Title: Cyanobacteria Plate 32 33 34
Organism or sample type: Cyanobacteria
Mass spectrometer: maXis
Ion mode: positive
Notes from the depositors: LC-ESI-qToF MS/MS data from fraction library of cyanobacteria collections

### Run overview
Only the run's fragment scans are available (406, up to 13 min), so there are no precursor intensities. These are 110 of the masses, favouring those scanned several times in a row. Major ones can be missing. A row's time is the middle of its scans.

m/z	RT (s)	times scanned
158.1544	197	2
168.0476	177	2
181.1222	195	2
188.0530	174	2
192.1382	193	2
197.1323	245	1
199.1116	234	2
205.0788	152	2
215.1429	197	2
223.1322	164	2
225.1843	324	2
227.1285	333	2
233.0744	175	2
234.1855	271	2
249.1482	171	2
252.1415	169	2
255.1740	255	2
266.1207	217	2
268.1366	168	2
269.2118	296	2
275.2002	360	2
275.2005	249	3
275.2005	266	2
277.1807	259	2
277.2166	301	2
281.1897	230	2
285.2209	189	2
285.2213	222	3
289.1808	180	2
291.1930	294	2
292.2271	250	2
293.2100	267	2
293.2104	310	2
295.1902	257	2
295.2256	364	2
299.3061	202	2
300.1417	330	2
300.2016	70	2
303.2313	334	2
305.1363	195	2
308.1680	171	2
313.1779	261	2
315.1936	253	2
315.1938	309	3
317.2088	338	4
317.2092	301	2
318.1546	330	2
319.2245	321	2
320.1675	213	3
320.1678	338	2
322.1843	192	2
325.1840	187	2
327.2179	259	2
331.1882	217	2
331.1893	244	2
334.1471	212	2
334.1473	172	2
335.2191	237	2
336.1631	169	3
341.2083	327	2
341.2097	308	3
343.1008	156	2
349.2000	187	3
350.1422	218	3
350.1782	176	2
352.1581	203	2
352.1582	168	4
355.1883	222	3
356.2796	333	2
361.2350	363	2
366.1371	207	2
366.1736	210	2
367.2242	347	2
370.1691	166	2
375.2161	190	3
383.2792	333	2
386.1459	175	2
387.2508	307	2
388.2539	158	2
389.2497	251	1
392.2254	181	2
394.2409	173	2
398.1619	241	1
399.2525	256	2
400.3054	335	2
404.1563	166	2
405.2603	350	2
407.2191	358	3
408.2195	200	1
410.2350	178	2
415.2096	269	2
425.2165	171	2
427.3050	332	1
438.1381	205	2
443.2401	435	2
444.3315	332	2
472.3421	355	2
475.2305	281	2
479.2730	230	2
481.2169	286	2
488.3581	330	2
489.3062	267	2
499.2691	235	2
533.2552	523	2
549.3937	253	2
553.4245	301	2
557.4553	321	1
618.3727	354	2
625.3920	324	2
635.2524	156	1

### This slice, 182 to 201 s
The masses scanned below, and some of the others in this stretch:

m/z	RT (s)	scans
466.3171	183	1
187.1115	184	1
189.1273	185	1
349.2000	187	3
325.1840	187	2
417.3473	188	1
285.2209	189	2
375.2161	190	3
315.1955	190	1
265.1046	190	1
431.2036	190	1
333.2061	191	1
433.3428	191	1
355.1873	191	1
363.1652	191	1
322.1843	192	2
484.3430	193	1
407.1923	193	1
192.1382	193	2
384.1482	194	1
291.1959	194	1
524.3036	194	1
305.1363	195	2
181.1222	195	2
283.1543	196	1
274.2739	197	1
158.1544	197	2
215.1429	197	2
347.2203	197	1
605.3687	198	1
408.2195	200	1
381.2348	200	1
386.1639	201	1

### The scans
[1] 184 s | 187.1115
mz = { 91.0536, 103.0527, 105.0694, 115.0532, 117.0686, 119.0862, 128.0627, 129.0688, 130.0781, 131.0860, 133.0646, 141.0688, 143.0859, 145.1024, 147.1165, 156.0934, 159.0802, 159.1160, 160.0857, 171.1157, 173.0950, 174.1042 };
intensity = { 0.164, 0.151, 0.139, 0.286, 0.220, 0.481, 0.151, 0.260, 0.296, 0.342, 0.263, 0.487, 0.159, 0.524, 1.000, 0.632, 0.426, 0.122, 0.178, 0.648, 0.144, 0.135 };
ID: Tentative composition C13H15O+. Estimated probability 0.62.
Assigned peaks:
91.0536 C7H7+
105.0694 C8H9+
115.0532 C9H7+
119.0862 C9H11+
128.0627 C10H8+•
129.0688 C10H9+
130.0781 C10H10+•
131.0860 C10H11+
133.0646 C9H9O+
141.0688 C11H9+
143.0859 C11H11+
156.0934 C12H12+•
159.0802 C11H11O+
159.1160 C12H15+
173.0950 C12H13O+
174.1042 C12H14O+•

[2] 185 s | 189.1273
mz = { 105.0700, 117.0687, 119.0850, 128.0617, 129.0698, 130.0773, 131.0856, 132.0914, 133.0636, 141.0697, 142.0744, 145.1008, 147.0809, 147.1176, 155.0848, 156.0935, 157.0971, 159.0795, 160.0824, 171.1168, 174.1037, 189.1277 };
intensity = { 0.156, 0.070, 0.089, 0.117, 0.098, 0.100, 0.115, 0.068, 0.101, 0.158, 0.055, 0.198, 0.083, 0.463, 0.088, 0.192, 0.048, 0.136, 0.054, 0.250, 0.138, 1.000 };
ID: The ion is C13H17O+. Estimated probability 0.93.
Assigned peaks:
105.0700 C8H9+
117.0687 C9H9+
119.0850 C9H11+
128.0617 C10H8+•
129.0698 C10H9+
130.0773 C10H10+•
131.0856 C10H11+
133.0636 C9H9O+
141.0697 C11H9+
147.0809 C10H11O+
147.1176 C11H15+
155.0848 C12H11+
156.0935 C12H12+•
159.0795 C11H11O+
171.1168 C13H15+
174.1037 C12H14O+•
189.1277 C13H17O+ precursor

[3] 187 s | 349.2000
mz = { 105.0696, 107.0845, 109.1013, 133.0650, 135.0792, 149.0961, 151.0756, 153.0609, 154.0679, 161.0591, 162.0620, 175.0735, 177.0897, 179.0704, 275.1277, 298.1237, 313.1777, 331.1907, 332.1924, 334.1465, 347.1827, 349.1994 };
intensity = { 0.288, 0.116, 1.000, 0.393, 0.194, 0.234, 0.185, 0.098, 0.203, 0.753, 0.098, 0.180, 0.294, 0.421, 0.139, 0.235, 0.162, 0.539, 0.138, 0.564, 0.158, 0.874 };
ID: C20H29O5+; most likely C20H28O5 as [M+H]+. No structure assigned. Estimated probability 0.81.
Assigned peaks:
105.0696 C8H9+
107.0845 C8H11+
109.1013 C8H13+
133.0650 C9H9O+
149.0961 C10H13O+
151.0756 C9H11O2+
161.0591 C10H9O2+
179.0704 C10H11O3+
275.1277 C16H19O4+
313.1777 C20H25O3+
331.1907 C20H27O4+
349.1994 C20H29O5+ precursor

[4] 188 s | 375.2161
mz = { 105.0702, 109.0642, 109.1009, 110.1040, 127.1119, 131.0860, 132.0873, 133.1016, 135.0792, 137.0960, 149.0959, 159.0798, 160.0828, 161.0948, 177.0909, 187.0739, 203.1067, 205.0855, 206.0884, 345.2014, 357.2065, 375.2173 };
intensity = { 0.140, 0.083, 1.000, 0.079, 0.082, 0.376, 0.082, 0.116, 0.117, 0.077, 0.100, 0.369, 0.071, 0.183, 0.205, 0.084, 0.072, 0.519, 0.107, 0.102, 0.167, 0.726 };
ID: C22H31O5+; most likely C22H30O5 as [M+H]+. No structure assigned. Estimated probability 0.86.
Assigned peaks:
105.0702 C8H9+
109.0642 C7H9O+
109.1009 C8H13+
127.1119 C8H15O+
131.0860 C10H11+
137.0960 C9H13O+
149.0959 C10H13O+
159.0798 C11H11O+
177.0909 C11H13O2+
203.1067 C13H15O2+
205.0855 C12H13O3+
357.2065 C22H29O4+
375.2173 C22H31O5+ precursor

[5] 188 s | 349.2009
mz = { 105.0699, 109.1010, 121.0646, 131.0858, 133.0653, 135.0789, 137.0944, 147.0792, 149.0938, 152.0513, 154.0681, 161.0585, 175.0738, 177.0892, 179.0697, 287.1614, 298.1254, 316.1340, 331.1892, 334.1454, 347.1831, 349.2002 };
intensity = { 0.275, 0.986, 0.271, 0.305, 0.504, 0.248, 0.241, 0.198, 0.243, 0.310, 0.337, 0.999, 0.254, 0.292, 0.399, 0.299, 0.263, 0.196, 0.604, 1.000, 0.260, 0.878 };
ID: C20H29O5+; most likely C20H28O5 as [M+H]+. No structure assigned.

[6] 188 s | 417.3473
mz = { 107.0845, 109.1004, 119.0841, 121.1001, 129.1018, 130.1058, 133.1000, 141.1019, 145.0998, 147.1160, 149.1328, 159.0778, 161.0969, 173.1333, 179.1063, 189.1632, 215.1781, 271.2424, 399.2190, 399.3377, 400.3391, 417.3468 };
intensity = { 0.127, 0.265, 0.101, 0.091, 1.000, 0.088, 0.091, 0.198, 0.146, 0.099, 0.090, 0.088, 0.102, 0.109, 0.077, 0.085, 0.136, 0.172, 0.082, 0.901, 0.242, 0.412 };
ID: Formula C26H44N2O2 ([M+H]+), rings plus double bonds: 6. No structure assigned.
Assigned peaks:
107.0845 C8H11+
109.1004 C8H13+
121.1001 C9H13+
129.1018 C6H13N2O+
141.1019 C7H13N2O+
147.1160 C11H15+
149.1328 C11H17+
161.0969 C11H13O+
173.1333 C13H17+
179.1063 C11H15O2+
189.1632 C14H21+
215.1781 C16H23+
271.2424 C20H31+
399.3377 C26H43N2O+
417.3468 C26H45N2O2+ precursor

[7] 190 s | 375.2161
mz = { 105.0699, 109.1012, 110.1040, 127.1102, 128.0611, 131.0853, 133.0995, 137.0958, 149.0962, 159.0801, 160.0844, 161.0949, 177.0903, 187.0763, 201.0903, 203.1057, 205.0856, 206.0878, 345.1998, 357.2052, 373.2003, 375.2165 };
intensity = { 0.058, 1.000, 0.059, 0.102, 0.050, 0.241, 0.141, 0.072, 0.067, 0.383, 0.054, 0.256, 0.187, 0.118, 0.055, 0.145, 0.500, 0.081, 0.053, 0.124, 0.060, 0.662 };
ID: C22H31O5+; most likely C22H30O5 as [M+H]+. No structure assigned. Estimated probability 0.86.
Assigned peaks:
105.0699 C8H9+
109.1012 C8H13+
131.0853 C10H11+
137.0958 C9H13O+
149.0962 C10H13O+
159.0801 C11H11O+
161.0949 C11H13O+
177.0903 C11H13O2+
187.0763 C12H11O2+
201.0903 C13H13O2+
203.1057 C13H15O2+
205.0856 C12H13O3+
357.2052 C22H29O4+
375.2165 C22H31O5+ precursor

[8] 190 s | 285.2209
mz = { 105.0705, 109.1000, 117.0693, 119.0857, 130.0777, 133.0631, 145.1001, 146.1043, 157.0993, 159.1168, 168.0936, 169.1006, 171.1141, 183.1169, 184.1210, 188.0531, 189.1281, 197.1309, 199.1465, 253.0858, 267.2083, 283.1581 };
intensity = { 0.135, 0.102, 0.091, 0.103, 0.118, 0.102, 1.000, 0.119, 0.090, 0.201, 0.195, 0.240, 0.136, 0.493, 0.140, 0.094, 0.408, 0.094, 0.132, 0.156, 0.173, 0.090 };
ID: The ion is C20H29O+. Estimated probability 1.00.
Assigned peaks:
105.0705 C8H9+
109.1000 C8H13+
117.0693 C9H9+
119.0857 C9H11+
130.0777 C10H10+•
159.1168 C12H15+
168.0936 C13H12+•
169.1006 C13H13+
183.1169 C14H15+
189.1281 C13H17O+

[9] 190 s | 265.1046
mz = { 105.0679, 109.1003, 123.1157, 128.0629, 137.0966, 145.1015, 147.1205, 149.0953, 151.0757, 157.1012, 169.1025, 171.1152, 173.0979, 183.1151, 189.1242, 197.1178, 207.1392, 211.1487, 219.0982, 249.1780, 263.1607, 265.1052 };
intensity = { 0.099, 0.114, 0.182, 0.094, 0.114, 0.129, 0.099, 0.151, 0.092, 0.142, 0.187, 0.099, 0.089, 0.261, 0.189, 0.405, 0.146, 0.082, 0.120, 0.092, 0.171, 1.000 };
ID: Precursor loses CH2O2 to 219.0982. Small ions: 137.0966 C9H13O+.

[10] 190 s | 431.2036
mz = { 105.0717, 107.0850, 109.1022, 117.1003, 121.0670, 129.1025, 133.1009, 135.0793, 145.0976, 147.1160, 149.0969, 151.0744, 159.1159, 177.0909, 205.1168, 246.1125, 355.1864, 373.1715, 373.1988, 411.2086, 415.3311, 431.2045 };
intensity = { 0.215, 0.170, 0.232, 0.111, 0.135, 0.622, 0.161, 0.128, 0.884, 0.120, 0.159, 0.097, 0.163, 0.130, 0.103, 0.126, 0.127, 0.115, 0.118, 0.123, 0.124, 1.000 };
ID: Small ions: 149.0969 C10H13O+, 147.1160 C11H15+, 129.1025 C6H13N2O+, 107.0850 C8H11+.

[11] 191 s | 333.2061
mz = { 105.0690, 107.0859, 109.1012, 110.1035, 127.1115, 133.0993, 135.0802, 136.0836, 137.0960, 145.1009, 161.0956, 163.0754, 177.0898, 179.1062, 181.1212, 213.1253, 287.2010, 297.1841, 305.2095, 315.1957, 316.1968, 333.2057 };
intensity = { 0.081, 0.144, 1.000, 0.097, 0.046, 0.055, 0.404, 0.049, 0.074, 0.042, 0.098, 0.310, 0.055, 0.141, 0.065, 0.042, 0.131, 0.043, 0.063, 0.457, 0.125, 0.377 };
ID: The ion is C20H29O4+. Estimated probability 1.00.
Assigned peaks:
105.0690 C8H9+
107.0859 C8H11+
109.1012 C8H13+
127.1115 C8H15O+
135.0802 C9H11O+
137.0960 C9H13O+
161.0956 C11H13O+
163.0754 C10H11O2+
177.0898 C11H13O2+
179.1062 C11H15O2+
181.1212 C11H17O2+
287.2010 C19H27O2+
297.1841 C20H25O2+
305.2095 C19H29O3+
315.1957 C20H27O3+
333.2057 C20H29O4+ precursor

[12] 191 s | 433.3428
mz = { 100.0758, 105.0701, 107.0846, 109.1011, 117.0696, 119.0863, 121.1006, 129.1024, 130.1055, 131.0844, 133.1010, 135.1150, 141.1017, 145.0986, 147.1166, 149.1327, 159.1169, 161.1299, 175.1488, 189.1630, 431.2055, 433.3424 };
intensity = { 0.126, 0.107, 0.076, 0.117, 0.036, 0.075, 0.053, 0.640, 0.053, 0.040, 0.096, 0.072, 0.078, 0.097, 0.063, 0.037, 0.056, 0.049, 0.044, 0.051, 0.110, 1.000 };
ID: Small ions: 159.1169 C12H15+, 149.1327 C11H17+, 147.1166 C11H15+, 121.1006 C9H13+, 119.0863 C9H11+, 117.0696 C9H9+, 109.1011 C8H13+, 105.0701 C8H9+. Formula candidates: C26H45N2O3+, score 0.46.

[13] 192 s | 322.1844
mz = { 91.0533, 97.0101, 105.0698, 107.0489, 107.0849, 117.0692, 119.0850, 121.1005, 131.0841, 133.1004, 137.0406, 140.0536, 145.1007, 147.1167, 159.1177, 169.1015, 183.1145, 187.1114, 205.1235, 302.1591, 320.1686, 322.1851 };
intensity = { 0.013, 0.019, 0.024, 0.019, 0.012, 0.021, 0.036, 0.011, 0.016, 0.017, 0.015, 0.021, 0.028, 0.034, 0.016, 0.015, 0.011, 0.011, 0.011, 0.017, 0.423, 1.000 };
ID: Tentative composition C18H28NO2S+.

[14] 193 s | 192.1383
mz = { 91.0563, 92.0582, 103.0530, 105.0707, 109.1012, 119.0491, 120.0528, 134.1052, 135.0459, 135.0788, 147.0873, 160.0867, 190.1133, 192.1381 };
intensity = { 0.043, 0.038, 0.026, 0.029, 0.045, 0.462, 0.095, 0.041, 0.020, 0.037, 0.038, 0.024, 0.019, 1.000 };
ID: The ion is C12H18NO+. This scan alone may not settle the call. Estimated probability 0.98.
Assigned peaks:
105.0707 C8H9+
109.1012 C8H13+
119.0491 C8H7O+
192.1381 C12H18NO+ precursor

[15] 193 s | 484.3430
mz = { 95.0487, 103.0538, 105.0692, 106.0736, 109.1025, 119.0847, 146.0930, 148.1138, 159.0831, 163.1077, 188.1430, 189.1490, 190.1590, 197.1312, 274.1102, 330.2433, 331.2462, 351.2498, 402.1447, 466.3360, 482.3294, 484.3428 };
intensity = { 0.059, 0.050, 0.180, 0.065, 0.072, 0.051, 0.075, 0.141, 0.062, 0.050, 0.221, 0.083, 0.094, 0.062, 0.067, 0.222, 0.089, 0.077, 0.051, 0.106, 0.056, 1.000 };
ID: Tentative composition C30H46NO4+.

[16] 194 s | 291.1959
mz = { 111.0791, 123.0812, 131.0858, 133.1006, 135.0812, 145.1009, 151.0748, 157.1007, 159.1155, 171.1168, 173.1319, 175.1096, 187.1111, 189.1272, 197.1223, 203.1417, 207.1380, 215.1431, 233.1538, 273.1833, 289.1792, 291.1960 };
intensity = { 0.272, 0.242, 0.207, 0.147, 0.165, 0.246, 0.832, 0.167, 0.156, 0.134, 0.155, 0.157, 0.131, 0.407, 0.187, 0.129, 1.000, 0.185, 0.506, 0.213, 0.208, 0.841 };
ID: The ion is C18H27O3+. Estimated probability 0.99.
Assigned peaks:
123.0812 C8H11O+
131.0858 C10H11+
135.0812 C9H11O+
151.0748 C9H11O2+
157.1007 C12H13+
171.1168 C13H15+
173.1319 C13H17+
187.1111 C13H15O+
189.1272 C13H17O+
203.1417 C14H19O+
207.1380 C13H19O2+
215.1431 C15H19O+
233.1538 C15H21O2+
273.1833 C18H25O2+
291.1960 C18H27O3+ precursor

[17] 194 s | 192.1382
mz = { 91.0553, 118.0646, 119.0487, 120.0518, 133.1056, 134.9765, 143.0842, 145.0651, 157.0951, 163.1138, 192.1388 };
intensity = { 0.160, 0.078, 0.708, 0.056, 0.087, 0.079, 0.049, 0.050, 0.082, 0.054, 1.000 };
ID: [M+H]+ of C12H17NO, probably DEET, CCN(CC)C(=O)c1cccc(C)c1. This scan alone may not settle the call. Estimated probability 0.84.
Possible structures for C12H17NO [M+H]+ (probability):
DEET, CCN(CC)C(=O)c1cccc(C)c1 84%
something else 16%
Assigned peaks:
91.0553 C7H7+
118.0646 C8H8N+
119.0487 C8H7O+
192.1388 C12H18NO+ precursor

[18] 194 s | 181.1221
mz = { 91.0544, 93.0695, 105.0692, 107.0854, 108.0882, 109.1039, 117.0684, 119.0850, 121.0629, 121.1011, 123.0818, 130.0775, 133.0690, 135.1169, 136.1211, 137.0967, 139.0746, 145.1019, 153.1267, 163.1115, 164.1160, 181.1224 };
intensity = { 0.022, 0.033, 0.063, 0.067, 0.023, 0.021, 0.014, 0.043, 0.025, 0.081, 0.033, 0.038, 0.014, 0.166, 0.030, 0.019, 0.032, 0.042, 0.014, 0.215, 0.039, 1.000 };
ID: [M+H]+ of C11H16O2; best candidate, uncertain: Dihydroactinidiolide, CC1(C)CCCC2(C)OC(=O)C=C12. This scan alone may not settle the call. Estimated probability 0.69.
Possible structures for C11H16O2 [M+H]+ (probability):
Dihydroactinidiolide, CC1(C)CCCC2(C)OC(=O)C=C12 69%
3,6,6-trimethyl-4,5,7,7a-tetrahydro-1-benzofuran-2-one, CC1=C2CCC(C)(C)CC2OC1=O 6%
3,4-dimethyl-1-oxaspiro[4.5]dec-3-en-2-one, CC1=C(C)C2(CCCCC2)OC1=O 4%
something else 21%
Assigned peaks:
91.0544 C7H7+
93.0695 C7H9+
105.0692 C8H9+
107.0854 C8H11+
119.0850 C9H11+
121.1011 C9H13+
130.0775 C10H10+•
135.1169 C10H15+
137.0967 C9H13O+
139.0746 C8H11O2+
153.1267 C10H17O+
163.1115 C11H15O+
181.1224 C11H17O2+ precursor

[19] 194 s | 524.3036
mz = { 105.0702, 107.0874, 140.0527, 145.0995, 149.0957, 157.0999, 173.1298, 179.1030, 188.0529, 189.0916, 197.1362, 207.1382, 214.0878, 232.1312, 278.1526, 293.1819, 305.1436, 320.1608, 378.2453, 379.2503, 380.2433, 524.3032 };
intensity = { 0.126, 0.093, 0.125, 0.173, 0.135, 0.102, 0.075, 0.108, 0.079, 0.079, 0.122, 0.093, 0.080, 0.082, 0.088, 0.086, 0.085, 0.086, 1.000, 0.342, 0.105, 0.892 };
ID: Precursor loses C6H10O4 to 378.2453. Small ions: 105.0702 C8H9+.

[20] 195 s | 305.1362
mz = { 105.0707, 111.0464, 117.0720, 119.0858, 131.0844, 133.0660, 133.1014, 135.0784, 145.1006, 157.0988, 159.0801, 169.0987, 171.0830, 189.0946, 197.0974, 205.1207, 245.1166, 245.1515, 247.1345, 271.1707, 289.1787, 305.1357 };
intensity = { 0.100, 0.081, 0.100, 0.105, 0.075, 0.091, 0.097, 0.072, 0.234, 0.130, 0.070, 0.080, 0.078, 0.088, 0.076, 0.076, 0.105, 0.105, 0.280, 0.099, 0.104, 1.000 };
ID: The ion is C15H22NaO5+. Estimated probability 1.00.
Assigned peaks:
105.0707 C8H9+
119.0858 C9H11+
131.0844 C10H11+
135.0784 C7H12NaO+
159.0801 C11H11O+
205.1207 C11H18NaO2+
245.1166 C15H17O3+
305.1357 C15H22NaO5+ precursor

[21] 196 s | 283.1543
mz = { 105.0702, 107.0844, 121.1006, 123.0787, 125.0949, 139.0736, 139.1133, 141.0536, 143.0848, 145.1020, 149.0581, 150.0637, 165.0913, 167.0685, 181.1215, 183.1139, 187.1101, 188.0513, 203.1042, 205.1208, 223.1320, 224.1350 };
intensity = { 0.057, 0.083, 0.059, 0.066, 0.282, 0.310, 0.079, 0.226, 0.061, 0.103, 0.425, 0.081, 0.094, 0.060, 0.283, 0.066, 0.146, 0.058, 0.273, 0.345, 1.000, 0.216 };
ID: C15H23O5+; most likely C15H22O5 as [M+H]+. No structure assigned. This scan alone may not settle the call. Estimated probability 0.82.
Assigned peaks:
105.0702 C8H9+
107.0844 C8H11+
121.1006 C9H13+
141.0536 C7H9O3+
143.0848 C11H11+
165.0913 C10H13O2+
181.1215 C11H17O2+
205.1208 C13H17O2+
223.1320 C13H19O3+

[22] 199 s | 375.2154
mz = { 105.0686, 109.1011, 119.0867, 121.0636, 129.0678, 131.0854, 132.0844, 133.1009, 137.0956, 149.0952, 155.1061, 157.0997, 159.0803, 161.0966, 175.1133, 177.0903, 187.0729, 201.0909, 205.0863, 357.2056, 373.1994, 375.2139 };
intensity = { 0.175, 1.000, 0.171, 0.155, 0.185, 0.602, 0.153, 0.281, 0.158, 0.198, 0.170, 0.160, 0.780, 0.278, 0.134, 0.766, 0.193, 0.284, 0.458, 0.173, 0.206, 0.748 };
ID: C22H31O5+; most likely C22H30O5 as [M+H]+. No structure assigned. Estimated probability 0.84.
Assigned peaks:
109.1011 C8H13+
121.0636 C8H9O+
131.0854 C10H11+
137.0956 C9H13O+
149.0952 C10H13O+
155.1061 C9H15O2+
159.0803 C11H11O+
161.0966 C11H13O+
177.0903 C11H13O2+
201.0909 C13H13O2+
205.0863 C12H13O3+
357.2056 C22H29O4+
375.2139 C22H31O5+ precursor

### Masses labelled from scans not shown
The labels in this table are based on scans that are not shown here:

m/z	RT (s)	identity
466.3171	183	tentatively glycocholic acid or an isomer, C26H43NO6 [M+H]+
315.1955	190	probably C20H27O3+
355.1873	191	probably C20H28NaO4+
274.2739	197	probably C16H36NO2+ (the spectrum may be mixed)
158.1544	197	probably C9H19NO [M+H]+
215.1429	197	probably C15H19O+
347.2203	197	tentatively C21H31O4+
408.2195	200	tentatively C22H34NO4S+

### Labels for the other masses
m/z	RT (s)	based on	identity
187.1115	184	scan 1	tentatively C13H15O+
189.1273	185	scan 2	C13H17O+
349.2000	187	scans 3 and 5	probably C20H28O5 [M+H]+
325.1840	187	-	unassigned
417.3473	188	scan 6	probably C26H44N2O2 [M+H]+
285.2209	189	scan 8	C20H29O+
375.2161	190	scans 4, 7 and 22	probably C22H30O5 [M+H]+
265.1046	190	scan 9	unassigned
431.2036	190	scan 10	unassigned
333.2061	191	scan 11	C20H29O4+
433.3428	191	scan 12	unassigned
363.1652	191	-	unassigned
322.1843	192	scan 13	tentatively C18H28NO2S+
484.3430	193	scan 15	tentatively C30H46NO4+
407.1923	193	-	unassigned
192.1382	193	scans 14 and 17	likely DEET, C12H17NO [M+H]+
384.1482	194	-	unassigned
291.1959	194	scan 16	C18H27O3+
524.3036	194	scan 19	unassigned
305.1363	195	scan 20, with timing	probably [M+Na]+ of the molecule that gives 283.1543 (C15H22O5)
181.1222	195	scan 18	tentatively Dihydroactinidiolide, C11H16O2 [M+H]+
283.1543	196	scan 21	probably C15H22O5 [M+H]+
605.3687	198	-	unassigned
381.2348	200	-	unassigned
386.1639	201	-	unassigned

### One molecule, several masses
- At 196 s, 2 masses probably come from one molecule, C15H22O5: 283.1543 [M+H]+ and 305.1363 [M+Na]+.